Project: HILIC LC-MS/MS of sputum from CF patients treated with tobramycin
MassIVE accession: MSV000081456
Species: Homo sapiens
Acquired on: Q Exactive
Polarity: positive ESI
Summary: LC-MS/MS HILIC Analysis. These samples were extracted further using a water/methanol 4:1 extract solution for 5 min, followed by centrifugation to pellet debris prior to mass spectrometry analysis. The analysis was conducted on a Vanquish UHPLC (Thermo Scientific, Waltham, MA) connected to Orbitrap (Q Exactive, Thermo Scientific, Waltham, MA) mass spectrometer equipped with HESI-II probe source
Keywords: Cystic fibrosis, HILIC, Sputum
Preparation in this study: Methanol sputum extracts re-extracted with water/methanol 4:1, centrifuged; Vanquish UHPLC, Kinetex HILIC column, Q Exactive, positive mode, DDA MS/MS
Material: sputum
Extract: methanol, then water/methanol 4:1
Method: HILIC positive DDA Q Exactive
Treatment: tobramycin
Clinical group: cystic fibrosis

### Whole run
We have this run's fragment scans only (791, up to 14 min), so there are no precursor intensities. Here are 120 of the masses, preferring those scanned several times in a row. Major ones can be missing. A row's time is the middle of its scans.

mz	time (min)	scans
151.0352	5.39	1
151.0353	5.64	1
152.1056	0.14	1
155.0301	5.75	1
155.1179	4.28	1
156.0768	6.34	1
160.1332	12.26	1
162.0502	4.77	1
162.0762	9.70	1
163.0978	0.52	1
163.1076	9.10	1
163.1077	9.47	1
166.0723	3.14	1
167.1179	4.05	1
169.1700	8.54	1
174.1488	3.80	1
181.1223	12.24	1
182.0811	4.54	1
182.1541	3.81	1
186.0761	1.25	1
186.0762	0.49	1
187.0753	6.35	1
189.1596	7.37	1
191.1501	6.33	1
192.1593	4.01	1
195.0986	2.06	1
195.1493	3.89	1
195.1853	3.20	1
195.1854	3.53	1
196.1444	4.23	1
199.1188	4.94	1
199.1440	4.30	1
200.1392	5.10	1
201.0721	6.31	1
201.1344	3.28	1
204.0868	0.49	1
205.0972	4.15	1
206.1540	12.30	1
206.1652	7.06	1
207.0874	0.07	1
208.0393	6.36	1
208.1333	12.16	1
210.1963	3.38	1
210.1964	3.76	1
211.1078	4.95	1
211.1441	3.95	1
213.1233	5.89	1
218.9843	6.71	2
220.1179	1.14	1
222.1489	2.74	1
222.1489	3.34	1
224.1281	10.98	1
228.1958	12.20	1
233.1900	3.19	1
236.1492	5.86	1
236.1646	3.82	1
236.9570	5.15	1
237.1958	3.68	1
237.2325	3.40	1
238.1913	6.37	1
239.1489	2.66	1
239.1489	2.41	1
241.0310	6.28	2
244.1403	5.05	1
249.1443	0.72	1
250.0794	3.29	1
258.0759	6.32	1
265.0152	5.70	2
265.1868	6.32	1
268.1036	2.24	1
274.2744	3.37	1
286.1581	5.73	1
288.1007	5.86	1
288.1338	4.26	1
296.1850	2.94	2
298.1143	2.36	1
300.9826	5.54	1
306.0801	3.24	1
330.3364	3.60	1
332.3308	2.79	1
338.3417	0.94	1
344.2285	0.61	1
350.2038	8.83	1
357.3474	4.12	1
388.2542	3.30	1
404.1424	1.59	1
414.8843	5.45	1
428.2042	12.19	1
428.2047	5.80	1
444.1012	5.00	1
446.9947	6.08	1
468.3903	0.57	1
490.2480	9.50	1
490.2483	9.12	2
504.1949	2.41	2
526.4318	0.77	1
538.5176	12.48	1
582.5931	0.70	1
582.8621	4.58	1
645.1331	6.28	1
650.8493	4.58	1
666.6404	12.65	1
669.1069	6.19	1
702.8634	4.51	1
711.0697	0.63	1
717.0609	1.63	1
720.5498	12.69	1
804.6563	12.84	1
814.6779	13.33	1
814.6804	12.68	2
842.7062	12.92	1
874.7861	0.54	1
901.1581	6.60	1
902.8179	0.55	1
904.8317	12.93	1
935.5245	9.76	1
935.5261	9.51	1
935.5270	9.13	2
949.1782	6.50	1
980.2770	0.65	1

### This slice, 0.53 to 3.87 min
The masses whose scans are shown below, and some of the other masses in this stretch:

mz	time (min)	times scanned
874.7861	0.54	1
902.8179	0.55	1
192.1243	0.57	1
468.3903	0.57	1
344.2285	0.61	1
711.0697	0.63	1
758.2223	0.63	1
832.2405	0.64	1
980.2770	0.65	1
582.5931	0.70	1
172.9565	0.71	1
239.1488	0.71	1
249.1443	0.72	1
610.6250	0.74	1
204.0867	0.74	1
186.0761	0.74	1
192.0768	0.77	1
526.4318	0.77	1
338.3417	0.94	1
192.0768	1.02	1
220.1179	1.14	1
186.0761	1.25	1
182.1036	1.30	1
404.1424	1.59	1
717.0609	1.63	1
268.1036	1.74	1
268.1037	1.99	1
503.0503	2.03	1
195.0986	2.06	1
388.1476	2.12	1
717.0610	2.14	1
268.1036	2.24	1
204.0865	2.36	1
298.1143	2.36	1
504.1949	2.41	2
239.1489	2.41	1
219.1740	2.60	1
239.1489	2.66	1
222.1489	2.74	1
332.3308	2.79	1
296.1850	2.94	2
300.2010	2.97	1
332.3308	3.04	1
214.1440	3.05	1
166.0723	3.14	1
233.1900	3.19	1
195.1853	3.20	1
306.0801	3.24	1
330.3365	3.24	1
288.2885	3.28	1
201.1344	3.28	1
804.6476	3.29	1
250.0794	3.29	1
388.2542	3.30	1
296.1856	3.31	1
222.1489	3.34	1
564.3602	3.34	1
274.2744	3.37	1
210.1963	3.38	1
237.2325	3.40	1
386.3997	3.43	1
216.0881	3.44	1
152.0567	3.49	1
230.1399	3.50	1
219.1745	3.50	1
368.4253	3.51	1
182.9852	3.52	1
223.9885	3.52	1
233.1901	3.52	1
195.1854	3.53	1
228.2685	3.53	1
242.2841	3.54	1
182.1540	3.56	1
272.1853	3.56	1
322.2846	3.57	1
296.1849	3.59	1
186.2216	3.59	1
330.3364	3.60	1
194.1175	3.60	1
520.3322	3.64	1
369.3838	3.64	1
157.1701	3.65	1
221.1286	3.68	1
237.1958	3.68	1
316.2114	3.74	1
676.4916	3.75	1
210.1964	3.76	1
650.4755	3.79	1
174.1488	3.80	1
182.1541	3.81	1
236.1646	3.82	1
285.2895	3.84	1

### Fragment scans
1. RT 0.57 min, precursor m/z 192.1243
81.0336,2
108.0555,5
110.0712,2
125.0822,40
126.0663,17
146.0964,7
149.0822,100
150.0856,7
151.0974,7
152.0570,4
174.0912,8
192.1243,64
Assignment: Likely formula C9H13N5 ([M+H]+, ion C9H14N5+). (p = 0.79).
Assigned peaks: 192.1243 C9H14N5+ precursor; 151.0974 C7H11N4+ (C2H3N lost); 149.0822 C7H9N4+ (C2H5N lost); 125.0822 C5H9N4+ (C4H5N lost); 108.0555 C5H6N3+ (C4H8N2 lost)

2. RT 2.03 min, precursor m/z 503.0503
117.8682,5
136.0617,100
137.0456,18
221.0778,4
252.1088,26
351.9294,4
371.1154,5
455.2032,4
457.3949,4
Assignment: By mass alone: 137.0456 C5H5N4O+, 136.0617 C5H6N5+.

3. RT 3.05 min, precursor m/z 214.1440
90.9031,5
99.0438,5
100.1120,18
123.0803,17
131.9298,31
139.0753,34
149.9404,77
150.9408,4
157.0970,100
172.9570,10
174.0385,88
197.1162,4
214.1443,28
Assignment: Best ion formula, uncertain: C11H20NO3+. The call may need more than this one scan. Some main peaks are unassigned, so the spectrum may be mixed.

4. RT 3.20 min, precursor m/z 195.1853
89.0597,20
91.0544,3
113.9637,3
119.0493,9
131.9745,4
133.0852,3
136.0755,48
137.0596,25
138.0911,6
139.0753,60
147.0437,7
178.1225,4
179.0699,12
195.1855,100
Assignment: No confident match or formula.

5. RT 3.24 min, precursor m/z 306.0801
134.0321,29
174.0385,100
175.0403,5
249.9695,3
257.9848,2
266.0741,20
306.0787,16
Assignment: Likely formula C10H13N5O5 ([M+Na]+, ion C10H13N5NaO5+). Another ion of the same compound would help confirm this. (p = 0.70).
Assigned peaks: 306.0787 C10H13N5NaO5+ precursor; 266.0741 C9H13N3NaO5+ (CN2 lost); 174.0385 C5H5N5NaO+; 134.0321 C4H5N3NaO+

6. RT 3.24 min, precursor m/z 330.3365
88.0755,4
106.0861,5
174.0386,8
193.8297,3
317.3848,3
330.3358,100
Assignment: Composition C20H44NO2+; not identified further.

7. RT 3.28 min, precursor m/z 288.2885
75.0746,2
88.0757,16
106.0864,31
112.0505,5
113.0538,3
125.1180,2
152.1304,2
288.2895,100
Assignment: Best ion formula, uncertain: C17H38NO2+. A better scan would help confirm this. (p = 0.68).
Candidates for C17H34O2 [M+NH4]+, with the chance of each: FA 17:0, CCCCCCCCCCCCCCCCC(=O)O (23%); Methyl hexadecanoate, CCCCCCCCCCCCCCCC(=O)OC (13%); something else (64%)
Assigned peaks: 288.2895 C17H38NO2+ precursor; 106.0864 C4H12NO2+; 88.0757 C4H10NO+

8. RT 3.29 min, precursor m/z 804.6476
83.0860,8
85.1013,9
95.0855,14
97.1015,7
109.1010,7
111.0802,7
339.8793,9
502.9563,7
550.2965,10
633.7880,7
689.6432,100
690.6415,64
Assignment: Composition C45H91NO8P+; not identified further. (p = 0.99). Class: Glycerophospholipids.
Assigned peaks: 690.6415 C44H84NO4+; 111.0802 C7H11O+; 109.1010 C8H13+; 97.1015 C7H13+; 95.0855 C7H11+; 85.1013 C6H13+; 83.0860 C6H11+

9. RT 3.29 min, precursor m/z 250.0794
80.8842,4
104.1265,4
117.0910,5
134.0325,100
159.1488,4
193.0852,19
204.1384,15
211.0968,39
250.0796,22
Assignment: [M+Na]+ of C9H13N3O4; best candidate, uncertain: Deoxycytidine, N=c1ccn(C2CC(O)C(CO)O2)c(O)n1. (p = 0.61).
Candidates for C9H13N3O4 [M+Na]+, with the chance of each: Deoxycytidine, N=c1ccn(C2CC(O)C(CO)O2)c(O)n1 (61%); CC1OC(n2ccc(N)nc2=O)C(O)C1O (4%); something else (35%)
Assigned peaks: 250.0796 C9H13N3NaO4+ precursor; 193.0852 C9H11N3O2+•; 134.0325 C4H5N3NaO+; 117.0910 C6H13O2+

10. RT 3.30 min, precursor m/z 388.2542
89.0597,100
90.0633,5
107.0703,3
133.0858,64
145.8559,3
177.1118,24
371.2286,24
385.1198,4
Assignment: [M+NH4]+ of C16H34O9, probably Octaethylene glycol, OCCOCCOCCOCCOCCOCCOCCOCCO. (p = 0.70). Class: Organooxygen compounds.
Candidates for C16H34O9 [M+NH4]+, with the chance of each: Octaethylene glycol, OCCOCCOCCOCCOCCOCCOCCOCCO (70%); something else (30%)
Assigned peaks: 371.2286 C16H35O9+ (NH3 lost); 177.1118 C8H17O4+ (piece *CCOCCOCCOCCO); 133.0858 C6H13O3+ (piece *CCOCCOCCO); 89.0597 C4H9O2+ (piece *CCOCCO)

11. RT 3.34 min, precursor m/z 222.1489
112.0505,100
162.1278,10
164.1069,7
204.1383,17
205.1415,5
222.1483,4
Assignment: Best ion formula, uncertain: C13H20NO2+.

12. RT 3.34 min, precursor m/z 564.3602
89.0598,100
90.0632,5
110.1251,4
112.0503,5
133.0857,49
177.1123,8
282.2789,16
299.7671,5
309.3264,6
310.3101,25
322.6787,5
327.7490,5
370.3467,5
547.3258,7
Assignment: Best ion formula, uncertain: C24H54NO13+. (p = 0.72). Class: Organooxygen compounds.
Assigned peaks: 310.3101 C20H40NO+; 282.2789 C18H36NO+; 177.1123 C8H17O4+; 133.0857 C6H13O3+; 89.0598 C4H9O2+

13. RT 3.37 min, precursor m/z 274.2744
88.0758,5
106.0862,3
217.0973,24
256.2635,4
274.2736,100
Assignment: Best ion formula, uncertain: C16H36NO2+.

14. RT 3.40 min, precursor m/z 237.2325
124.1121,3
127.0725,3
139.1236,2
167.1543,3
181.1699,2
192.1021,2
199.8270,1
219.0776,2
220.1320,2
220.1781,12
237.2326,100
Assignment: Precursor loses C4H8 to 181.1699. By mass alone: 167.1543 C10H19N2+, 124.1121 C8H14N+.

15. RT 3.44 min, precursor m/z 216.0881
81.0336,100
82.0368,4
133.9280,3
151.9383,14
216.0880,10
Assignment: [M+H]+ of C10H9N5O; probably kinetin, c1coc(CNc2[nH]cnc3ncnc2-3)c1 or a near isomer. (p = 0.80). Class: Imidazopyrimidines.
Candidates for C10H9N5O [M+H]+, with the chance of each: kinetin, c1coc(CNc2[nH]cnc3ncnc2-3)c1 (37%); N-(furan-2-ylmethyl)-1H-pyrazolo[5,4-d]pyrimidin-4-amine, c1coc(CN=c2ncnc3[nH][nH]cc2-3)c1 (4%); 3-(furan-2-ylmethyl)-7H-purin-6-imine, N=c1ncn(Cc2ccco2)c2nc[nH]c12 (4%); something else (55%)
Assigned peaks: 216.0880 C10H10N5O+ precursor; 81.0336 C5H5O+

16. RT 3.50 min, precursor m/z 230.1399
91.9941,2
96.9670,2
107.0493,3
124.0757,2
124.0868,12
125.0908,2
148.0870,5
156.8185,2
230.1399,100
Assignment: Composition C12H16N5+; not identified further. A better scan would help confirm this. (p = 0.98).
Assigned peaks: 230.1399 C12H16N5+ precursor; 148.0870 C8H10N3+ (C4H6N2 lost); 124.0868 C6H10N3+

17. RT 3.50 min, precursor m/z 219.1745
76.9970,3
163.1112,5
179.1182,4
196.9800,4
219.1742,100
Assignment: Likely formula C15H22O ([M+H]+, ion C15H23O+).

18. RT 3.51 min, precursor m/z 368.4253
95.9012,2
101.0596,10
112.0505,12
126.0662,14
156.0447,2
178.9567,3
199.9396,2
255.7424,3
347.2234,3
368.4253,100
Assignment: Best ion formula, uncertain: C25H54N+. A better scan would help confirm this.

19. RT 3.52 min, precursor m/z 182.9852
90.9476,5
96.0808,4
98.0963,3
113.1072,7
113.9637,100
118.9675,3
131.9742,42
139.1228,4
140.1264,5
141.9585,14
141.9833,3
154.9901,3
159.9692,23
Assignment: Likely inorganic or metal-containing ion. (p = 0.80)

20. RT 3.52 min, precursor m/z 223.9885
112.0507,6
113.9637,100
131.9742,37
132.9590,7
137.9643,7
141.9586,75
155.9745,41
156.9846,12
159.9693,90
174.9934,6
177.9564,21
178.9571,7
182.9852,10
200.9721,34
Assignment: Likely inorganic or metal-containing ion. (p = 0.80)

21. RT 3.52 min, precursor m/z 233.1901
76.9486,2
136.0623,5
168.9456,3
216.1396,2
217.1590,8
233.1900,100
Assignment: Best ion formula, uncertain: C16H25O+.

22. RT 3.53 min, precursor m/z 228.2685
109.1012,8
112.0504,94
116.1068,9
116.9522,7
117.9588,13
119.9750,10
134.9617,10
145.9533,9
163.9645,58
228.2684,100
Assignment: Best ion formula, uncertain: C15H34N+. A better scan would help confirm this. Some main peaks are unassigned, so the spectrum may be mixed.

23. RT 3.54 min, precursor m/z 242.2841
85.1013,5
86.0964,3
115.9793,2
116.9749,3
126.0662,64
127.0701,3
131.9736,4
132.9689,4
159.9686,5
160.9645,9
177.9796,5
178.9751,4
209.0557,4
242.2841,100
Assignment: Best ion formula, uncertain: C16H36N+. A better scan would help confirm this.

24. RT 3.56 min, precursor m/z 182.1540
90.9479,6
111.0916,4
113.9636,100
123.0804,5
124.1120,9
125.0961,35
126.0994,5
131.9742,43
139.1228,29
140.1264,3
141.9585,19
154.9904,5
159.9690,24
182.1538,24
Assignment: Best ion formula, uncertain: C11H20NO+. Some main peaks are unassigned, so the spectrum may be mixed.

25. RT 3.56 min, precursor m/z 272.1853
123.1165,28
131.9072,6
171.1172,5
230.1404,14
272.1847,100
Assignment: Best ion formula, uncertain: C14H26NO4+. A better scan would help confirm this. (p = 0.69).
Assigned peaks: 272.1847 C14H26NO4+ precursor; 171.1172 C13H15+; 123.1165 C9H15+

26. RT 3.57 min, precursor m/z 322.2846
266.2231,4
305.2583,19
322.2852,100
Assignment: Likely formula C19H35N3O ([M+H]+, ion C19H36N3O+). (p = 0.76).
Assigned peaks: 322.2852 C19H36N3O+ precursor; 305.2583 C19H33N2O+ (NH3 lost); 266.2231 C15H28N3O+ (C4H8 lost)

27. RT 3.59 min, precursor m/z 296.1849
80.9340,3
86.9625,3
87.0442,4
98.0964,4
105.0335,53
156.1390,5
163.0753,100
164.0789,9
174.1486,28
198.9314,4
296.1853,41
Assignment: By mass alone: 174.1486 C9H20NO2+. Tentative formulas, best first: C16H26NO4+, score 0.36.

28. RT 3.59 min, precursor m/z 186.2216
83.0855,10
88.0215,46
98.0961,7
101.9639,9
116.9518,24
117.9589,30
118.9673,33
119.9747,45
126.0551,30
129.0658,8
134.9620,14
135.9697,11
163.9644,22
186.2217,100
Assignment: Best ion formula, uncertain: C12H28N+. A better scan would help confirm this. Some main peaks are unassigned, so the spectrum may be mixed.

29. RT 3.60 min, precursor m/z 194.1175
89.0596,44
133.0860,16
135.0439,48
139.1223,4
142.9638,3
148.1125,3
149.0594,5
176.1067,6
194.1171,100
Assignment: Composition C11H16NO2+; not identified further. A better scan would help confirm this. (p = 0.97).
Assigned peaks: 194.1171 C11H16NO2+ precursor; 176.1067 C11H14NO+ (H2O lost); 149.0594 C9H9O2+ (C2H7N lost); 148.1125 C10H14N+ (CH2O2 lost); 135.0439 C8H7O2+ (C3H9N lost)

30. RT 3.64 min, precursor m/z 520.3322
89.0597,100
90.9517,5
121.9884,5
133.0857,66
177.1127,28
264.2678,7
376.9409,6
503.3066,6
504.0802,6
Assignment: [M+NH4]+ of C22H46O12, probably undecaethylene glycol, OCCOCCOCCOCCOCCOCCOCCOCCOCCOCCOCCO. (p = 0.80). Class: Organooxygen compounds.
Candidates for C22H46O12 [M+NH4]+, with the chance of each: undecaethylene glycol, OCCOCCOCCOCCOCCOCCOCCOCCOCCOCCOCCO (80%); something else (20%)
Assigned peaks: 503.3066 C22H47O12+ (NH3 lost); 264.2678 C18H34N+; 177.1127 C8H17O4+ (piece *CCOCCOCCOCCO); 133.0857 C6H13O3+ (piece *CCOCCOCCO); 89.0597 C4H9O2+ (piece *CCOCCO)

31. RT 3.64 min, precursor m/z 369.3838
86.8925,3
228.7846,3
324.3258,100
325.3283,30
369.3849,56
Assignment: Likely formula C23H48N2O ([M+H]+, ion C23H49N2O+). (p = 0.77).
Candidates for C23H48N2O [M+H]+, with the chance of each: Stearamidopropyl dimethylamine, CCCCCCCCCCCCCCCCCC(=O)NCCCN(C)C (41%); N-[3-(dimethylamino)propyl]-16-methylheptadecanamide, CC(C)CCCCCCCCCCCCCCC(=O)NCCCN(C)C (14%); N-[1-(dimethylamino)propan-2-yl]octadecanamide, CCCCCCCCCCCCCCCCCC(=O)NC(C)CN(C)C (4%); something else (41%)
Assigned peaks: 369.3849 C23H49N2O+ precursor; 324.3258 C21H42NO+ (C2H7N lost)

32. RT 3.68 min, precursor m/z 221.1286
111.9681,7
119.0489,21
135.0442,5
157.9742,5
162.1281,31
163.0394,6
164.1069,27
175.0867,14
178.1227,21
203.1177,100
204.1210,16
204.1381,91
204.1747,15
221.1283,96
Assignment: Likely formula C12H16N2O2 ([M+H]+, ion C12H17N2O2+). (p = 0.79).
Assigned peaks: 221.1283 C12H17N2O2+ precursor; 203.1177 C12H15N2O+ (H2O lost); 178.1227 C11H16NO+ (HNCO lost); 175.0867 C10H11N2O+ (C2H6O lost); 164.1069 C10H14NO+ (C2H3NO lost); 162.1281 C11H16N+ (CHNO2 lost); 135.0442 C8H7O2+ (C4H10N2 lost); 119.0489 C8H7O+

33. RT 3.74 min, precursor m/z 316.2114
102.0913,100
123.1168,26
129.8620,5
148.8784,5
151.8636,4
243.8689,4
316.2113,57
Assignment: Best ion formula, uncertain: C16H30NO5+. A better scan would help confirm this. (p = 0.83).
Assigned peaks: 316.2113 C16H30NO5+ precursor; 123.1168 C9H15+; 102.0913 C5H12NO+

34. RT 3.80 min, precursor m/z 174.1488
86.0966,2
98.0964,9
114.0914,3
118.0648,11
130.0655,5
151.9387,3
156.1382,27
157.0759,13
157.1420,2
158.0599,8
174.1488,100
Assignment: Best ion formula, uncertain: C9H20NO2+.

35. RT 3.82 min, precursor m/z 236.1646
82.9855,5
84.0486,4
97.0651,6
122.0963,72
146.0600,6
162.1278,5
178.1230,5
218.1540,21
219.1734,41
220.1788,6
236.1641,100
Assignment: Likely formula C14H21NO2 ([M+H]+, ion C14H22NO2+). (p = 0.72).
Assigned peaks: 236.1641 C14H22NO2+ precursor; 218.1540 C14H20NO+ (H2O lost); 178.1230 C11H16NO+ (C3H6O lost); 162.1278 C11H16N+ (C3H6O2 lost); 122.0963 C8H12N+; 97.0651 C6H9O+

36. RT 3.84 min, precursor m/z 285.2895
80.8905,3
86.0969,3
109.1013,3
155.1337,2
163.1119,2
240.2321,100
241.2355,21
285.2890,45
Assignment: [M+H]+ of C17H36N2O; probably N-[3-(Dimethylamino)propyl]dodecanamide, CCCCCCCCCCCC(=O)NCCCN(C)C or a near isomer. (p = 0.90). Class: Fatty Acyls.
Assigned peaks: 285.2890 C17H37N2O+ precursor; 240.2321 C15H30NO+ (C2H7N lost)

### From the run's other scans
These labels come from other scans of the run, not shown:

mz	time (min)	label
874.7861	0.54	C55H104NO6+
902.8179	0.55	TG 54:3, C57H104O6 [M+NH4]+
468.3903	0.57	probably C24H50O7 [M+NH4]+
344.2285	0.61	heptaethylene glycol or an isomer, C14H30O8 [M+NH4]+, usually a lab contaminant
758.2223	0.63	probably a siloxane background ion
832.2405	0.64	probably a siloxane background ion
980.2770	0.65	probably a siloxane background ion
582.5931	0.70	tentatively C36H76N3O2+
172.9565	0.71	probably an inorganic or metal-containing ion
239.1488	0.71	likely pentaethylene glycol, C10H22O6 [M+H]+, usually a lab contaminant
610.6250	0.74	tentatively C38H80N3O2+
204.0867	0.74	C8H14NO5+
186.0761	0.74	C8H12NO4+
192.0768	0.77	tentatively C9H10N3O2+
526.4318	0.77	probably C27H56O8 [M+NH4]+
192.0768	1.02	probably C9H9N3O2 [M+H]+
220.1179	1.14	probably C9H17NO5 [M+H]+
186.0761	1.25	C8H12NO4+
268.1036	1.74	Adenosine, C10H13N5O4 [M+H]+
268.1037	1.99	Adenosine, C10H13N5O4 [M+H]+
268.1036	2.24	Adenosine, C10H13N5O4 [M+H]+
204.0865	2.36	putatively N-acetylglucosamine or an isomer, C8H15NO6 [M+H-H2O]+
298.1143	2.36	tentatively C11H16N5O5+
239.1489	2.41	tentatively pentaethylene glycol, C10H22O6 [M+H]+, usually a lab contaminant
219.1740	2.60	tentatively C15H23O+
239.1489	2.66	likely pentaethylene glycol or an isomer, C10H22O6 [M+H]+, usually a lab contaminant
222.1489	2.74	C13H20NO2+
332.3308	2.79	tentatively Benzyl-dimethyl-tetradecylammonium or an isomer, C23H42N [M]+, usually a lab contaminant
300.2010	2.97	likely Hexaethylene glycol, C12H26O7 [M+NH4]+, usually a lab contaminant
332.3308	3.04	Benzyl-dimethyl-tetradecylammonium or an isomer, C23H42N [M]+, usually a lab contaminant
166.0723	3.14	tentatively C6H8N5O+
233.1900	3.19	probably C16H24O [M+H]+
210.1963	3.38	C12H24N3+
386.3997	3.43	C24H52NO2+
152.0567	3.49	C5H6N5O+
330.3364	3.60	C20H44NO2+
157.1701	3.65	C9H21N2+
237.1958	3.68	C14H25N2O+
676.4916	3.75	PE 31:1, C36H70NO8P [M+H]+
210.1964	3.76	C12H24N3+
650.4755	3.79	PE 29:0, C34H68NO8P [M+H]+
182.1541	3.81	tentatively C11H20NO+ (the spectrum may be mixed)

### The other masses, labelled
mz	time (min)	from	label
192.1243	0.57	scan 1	probably C9H13N5 [M+H]+
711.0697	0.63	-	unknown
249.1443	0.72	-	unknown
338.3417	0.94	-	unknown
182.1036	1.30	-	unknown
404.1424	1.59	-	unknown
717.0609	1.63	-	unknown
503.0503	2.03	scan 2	unknown
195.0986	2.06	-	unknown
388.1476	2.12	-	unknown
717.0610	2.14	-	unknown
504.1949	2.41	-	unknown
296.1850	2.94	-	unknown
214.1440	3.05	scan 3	tentatively C11H20NO3+ (the spectrum may be mixed)
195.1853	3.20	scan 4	unknown
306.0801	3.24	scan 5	probably C10H13N5O5 [M+Na]+
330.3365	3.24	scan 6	probably C20H44NO2+
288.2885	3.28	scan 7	tentatively C17H38NO2+
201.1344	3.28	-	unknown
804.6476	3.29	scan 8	C45H91NO8P+
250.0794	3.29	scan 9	tentatively Deoxycytidine, C9H13N3O4 [M+Na]+
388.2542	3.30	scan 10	likely Octaethylene glycol, C16H34O9 [M+NH4]+, usually a lab contaminant
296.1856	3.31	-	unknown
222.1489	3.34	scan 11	tentatively C13H20NO2+
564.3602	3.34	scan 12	tentatively C24H54NO13+
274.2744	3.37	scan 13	tentatively C16H36NO2+
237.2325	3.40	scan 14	unknown
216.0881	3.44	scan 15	likely kinetin or an isomer, C10H9N5O [M+H]+
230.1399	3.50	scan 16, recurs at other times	probably C12H16N5+ (perhaps background, or a peak's tail)
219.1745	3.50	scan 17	probably C15H22O [M+H]+
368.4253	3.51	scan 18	tentatively C25H54N+
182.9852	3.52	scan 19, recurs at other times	probably an inorganic or metal-containing ion (perhaps background, or a peak's tail)
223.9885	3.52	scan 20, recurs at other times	probably an inorganic or metal-containing ion (perhaps background, or a peak's tail)
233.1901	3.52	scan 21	tentatively C16H25O+
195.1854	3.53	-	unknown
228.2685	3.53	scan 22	tentatively C15H34N+ (the spectrum may be mixed)
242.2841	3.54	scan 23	tentatively C16H36N+
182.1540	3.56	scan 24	tentatively C11H20NO+ (the spectrum may be mixed)
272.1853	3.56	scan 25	tentatively C14H26NO4+
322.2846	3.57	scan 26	probably C19H35N3O [M+H]+
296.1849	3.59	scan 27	unknown
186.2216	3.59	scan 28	tentatively C12H28N+ (the spectrum may be mixed)
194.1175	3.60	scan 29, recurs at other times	probably C11H16NO2+ (perhaps background, or a peak's tail)
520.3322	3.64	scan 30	likely undecaethylene glycol, C22H46O12 [M+NH4]+, usually a lab contaminant
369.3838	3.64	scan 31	probably C23H48N2O [M+H]+
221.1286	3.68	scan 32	probably C12H16N2O2 [M+H]+
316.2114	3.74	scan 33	tentatively C16H30NO5+
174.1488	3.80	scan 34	tentatively C9H20NO2+
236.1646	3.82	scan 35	probably C14H21NO2 [M+H]+
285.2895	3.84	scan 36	likely N-[3-(Dimethylamino)propyl]dodecanamide or an isomer, C17H36N2O [M+H]+, usually a lab contaminant